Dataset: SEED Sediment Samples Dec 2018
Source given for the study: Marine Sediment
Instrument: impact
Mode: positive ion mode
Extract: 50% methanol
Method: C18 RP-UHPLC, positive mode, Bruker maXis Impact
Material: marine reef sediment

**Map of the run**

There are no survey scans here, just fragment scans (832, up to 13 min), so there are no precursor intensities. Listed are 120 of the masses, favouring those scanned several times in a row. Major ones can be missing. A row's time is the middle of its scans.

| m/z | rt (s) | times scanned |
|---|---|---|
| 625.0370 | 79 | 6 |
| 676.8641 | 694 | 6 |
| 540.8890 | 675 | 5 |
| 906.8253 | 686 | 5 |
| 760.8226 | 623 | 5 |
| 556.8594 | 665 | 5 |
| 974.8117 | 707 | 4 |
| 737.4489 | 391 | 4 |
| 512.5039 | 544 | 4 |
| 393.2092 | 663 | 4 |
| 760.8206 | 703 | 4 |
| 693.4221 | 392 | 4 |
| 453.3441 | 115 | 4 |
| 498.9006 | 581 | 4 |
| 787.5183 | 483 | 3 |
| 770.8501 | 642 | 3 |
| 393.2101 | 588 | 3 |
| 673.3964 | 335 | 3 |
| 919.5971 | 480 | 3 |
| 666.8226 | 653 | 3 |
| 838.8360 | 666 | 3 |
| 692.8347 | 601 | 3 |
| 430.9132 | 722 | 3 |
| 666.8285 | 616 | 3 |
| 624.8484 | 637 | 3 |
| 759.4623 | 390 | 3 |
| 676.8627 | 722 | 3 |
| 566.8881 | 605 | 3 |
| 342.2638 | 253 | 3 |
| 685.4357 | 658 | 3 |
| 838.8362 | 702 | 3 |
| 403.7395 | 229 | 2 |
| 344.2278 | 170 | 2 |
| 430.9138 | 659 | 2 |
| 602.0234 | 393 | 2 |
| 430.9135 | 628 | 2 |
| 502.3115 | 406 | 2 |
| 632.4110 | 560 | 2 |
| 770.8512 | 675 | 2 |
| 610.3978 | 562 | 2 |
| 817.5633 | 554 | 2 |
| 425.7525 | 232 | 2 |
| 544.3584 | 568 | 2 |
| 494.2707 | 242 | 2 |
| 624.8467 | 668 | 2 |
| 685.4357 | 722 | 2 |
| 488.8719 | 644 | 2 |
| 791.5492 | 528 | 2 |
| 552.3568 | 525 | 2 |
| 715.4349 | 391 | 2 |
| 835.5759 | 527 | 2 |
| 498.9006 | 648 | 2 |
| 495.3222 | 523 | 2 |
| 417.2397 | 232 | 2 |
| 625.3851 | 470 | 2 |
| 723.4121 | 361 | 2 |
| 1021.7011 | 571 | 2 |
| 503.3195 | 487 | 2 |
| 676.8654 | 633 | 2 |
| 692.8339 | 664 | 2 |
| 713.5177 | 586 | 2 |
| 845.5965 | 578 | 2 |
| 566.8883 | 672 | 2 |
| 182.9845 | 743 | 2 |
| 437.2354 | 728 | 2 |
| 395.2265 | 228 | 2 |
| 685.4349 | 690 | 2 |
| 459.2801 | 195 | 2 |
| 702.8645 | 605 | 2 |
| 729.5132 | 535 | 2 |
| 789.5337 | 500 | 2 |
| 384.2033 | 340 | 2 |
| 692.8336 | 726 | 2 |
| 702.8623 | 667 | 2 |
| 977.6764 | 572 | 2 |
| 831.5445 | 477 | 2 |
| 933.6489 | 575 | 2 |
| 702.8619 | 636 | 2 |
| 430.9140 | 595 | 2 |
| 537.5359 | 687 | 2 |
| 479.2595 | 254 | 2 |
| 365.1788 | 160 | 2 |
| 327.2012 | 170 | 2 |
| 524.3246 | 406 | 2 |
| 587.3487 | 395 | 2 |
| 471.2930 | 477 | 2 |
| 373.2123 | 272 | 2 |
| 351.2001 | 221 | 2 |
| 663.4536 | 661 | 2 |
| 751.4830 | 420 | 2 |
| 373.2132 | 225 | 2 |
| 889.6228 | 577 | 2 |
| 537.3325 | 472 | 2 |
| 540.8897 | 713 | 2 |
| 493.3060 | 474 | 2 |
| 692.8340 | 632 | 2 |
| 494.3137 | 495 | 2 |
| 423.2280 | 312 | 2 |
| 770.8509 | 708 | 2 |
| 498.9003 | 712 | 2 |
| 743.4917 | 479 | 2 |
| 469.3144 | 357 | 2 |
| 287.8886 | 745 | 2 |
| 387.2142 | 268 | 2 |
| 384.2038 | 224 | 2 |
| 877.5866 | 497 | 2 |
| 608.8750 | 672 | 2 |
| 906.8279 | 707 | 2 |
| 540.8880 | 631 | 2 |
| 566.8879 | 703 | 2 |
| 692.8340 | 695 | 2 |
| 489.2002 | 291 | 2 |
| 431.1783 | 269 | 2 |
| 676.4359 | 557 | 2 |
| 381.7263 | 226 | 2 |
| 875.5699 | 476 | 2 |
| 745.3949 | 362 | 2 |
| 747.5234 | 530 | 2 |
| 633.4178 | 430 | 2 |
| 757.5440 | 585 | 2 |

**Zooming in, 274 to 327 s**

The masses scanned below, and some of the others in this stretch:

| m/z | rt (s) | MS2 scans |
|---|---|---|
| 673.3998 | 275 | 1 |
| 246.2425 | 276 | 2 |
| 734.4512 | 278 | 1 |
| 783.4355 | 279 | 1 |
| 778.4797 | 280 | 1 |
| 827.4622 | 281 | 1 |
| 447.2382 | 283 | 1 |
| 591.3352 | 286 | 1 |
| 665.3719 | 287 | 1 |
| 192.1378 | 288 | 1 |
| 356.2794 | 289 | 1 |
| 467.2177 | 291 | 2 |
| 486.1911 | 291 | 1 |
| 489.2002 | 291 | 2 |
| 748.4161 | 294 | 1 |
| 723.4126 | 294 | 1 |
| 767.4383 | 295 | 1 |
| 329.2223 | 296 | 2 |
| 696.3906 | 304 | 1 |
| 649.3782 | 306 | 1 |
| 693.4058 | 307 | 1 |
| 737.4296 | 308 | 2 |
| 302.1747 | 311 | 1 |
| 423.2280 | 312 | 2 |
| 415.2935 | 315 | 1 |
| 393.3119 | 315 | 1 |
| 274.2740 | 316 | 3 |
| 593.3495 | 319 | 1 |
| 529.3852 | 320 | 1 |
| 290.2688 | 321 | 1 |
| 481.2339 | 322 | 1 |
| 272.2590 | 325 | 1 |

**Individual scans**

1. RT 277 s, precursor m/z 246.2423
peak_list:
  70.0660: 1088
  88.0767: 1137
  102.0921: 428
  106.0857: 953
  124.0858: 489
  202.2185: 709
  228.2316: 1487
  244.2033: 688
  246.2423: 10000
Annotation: Neutral losses: H2O to 228.2316. Composition C14H32NO2+; not identified further. A better scan would help confirm this. Estimated probability 0.97.

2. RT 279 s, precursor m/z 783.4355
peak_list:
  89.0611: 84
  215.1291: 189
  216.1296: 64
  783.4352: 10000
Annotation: Composition C35H68NaO17+; not identified further. Another ion of the same compound would help confirm this.

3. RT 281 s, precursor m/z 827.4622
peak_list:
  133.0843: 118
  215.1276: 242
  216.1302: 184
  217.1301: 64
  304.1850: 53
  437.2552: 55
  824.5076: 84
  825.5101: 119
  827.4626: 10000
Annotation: Tentative composition C37H72NaO18+. Another ion of the same compound would help confirm this.

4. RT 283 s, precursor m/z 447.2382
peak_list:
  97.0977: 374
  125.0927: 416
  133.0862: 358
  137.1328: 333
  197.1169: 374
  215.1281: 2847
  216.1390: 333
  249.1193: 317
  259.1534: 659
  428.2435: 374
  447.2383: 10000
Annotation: Small ions: 137.1328 C10H17+, 133.0862 C6H13O3+.

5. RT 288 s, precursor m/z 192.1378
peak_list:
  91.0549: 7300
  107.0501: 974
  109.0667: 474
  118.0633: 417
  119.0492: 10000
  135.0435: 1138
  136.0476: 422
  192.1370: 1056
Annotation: Tentative composition C12H18NO+. Estimated probability 0.86. Likely class: Benzene and substituted derivatives. A better scan would help confirm this.

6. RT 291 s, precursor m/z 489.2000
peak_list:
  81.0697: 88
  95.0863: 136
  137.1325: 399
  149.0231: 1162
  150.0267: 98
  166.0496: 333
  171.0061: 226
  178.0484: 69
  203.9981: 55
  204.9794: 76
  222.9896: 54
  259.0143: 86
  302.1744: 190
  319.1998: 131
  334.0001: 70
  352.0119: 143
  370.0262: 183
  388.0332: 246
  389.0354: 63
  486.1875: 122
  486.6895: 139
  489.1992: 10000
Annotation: C26H30N2NaO6+; most likely C26H30N2O6 as [M+Na]+. No structure assigned. Another ion of the same compound would help confirm this. Estimated probability 0.87.

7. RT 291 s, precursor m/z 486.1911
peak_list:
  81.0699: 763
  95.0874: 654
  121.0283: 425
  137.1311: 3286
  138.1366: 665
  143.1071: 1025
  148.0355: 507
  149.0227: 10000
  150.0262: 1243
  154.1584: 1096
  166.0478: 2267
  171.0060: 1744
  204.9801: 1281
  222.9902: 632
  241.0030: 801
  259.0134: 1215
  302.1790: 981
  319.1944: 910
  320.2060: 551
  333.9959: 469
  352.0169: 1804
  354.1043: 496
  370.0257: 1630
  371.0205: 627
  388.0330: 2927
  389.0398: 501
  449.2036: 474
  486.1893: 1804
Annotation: Small ions: 154.1584 C10H20N+, 81.0699 C6H9+.

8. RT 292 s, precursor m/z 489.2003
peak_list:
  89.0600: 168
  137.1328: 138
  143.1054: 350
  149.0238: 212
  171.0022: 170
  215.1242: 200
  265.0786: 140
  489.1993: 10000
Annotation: Tentative composition C26H30N2NaO6+. A better scan would help confirm this. Estimated probability 0.79.

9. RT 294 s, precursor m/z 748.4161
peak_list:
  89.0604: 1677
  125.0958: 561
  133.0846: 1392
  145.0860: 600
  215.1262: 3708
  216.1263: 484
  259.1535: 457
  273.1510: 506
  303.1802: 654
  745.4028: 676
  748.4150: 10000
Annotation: Small ions: 145.0860 C7H13O3+, 125.0958 C8H13O+.

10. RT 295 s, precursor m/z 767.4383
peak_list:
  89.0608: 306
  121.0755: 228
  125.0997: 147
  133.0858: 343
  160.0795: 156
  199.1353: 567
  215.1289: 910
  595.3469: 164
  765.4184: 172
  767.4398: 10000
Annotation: Small ions: 133.0858 C6H13O3+, 121.0755 C7H9N2+. Commonly read as 133.0858 (polyethylene glycol unit), though other structures fit.

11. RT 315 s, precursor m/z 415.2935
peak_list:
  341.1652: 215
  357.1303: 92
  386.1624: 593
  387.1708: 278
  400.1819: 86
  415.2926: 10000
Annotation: Composition C23H40N2NaO3+; not identified further. Another ion of the same compound would help confirm this.

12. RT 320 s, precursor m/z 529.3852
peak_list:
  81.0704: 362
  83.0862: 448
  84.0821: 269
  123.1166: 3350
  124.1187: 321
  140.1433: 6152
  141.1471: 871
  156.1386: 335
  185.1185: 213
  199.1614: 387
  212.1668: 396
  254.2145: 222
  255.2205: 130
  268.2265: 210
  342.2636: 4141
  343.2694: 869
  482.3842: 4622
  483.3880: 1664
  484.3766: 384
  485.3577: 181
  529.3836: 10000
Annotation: Assigned ions: 342.2636 C19H36NO4+, 156.1386 C9H18NO+, 140.1433 C9H18N+, 123.1166 C9H15+, 83.0862 C6H11+, 81.0704 C6H9+. Tentative composition C28H53N2O7+. Estimated probability 0.58.

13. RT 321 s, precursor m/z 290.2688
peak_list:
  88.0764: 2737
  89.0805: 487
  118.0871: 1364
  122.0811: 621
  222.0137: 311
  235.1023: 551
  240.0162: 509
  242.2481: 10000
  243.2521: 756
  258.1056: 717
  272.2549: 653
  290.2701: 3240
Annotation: Peaks explained: 242.2481 C15H32NO+, 122.0811 C4H12NO3+, 118.0871 C5H12NO2+, 88.0764 C4H10NO+. Tentative composition C16H36NO3+. Estimated probability 0.50.
Structure candidates for C16H36NO3 [M]+, most likely first: dodecyl-hydroxy-bis(2-hydroxyethyl)azanium, CCCCCCCCCCCC[N+](O)(CCO)CCO, p=0.43; other, p=0.57

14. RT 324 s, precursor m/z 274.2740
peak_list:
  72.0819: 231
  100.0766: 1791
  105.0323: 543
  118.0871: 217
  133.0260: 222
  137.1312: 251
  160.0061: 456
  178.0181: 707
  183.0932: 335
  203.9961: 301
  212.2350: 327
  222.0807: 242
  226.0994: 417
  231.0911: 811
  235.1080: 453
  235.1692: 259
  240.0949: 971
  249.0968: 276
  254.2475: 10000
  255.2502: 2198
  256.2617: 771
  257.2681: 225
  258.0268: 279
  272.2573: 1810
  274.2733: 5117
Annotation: Composition C16H36NO2+; not identified further. A better scan would help confirm this.

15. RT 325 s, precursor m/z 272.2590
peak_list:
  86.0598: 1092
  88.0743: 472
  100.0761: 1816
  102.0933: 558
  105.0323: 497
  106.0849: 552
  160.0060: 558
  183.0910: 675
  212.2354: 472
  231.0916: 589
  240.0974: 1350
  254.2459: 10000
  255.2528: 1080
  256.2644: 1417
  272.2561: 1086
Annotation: Tentative composition C16H34NO2+. A better scan would help confirm this.

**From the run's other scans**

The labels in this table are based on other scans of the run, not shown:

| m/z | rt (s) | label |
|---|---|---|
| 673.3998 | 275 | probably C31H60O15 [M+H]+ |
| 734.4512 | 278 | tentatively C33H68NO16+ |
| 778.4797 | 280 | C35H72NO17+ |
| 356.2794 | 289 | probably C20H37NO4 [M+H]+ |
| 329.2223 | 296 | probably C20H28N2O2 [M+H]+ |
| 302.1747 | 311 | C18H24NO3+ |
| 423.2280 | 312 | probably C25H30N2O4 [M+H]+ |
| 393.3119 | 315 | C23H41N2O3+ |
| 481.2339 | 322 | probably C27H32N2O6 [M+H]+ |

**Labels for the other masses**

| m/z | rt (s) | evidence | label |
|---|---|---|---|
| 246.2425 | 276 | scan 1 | probably C14H32NO2+ |
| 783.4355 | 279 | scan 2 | probably C35H68NaO17+ |
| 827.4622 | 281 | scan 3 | tentatively C37H72NaO18+ |
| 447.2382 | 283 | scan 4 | not assigned |
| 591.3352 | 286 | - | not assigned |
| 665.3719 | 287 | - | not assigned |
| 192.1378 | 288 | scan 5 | tentatively C12H18NO+ |
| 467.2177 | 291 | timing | probably [M+H]+ of the molecule that gives 489.2002 (C26H30N2O6) |
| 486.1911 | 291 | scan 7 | not assigned |
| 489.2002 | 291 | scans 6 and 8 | probably C26H30N2O6 [M+Na]+ |
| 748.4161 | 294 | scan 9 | not assigned |
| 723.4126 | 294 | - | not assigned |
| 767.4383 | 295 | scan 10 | not assigned |
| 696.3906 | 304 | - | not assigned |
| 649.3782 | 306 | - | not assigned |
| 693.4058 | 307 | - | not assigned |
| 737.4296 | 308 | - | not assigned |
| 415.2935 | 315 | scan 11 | probably C23H40N2NaO3+ |
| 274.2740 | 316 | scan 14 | probably C16H36NO2+ |
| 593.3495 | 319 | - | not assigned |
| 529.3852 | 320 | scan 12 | tentatively C28H53N2O7+ |
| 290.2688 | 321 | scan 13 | tentatively C16H36NO3+ |
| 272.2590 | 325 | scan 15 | tentatively C16H34NO2+ |

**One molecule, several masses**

- At 291 s, 2 masses probably come from one molecule, C26H30N2O6: 489.2002 [M+Na]+ and 467.2177 [M+H]+.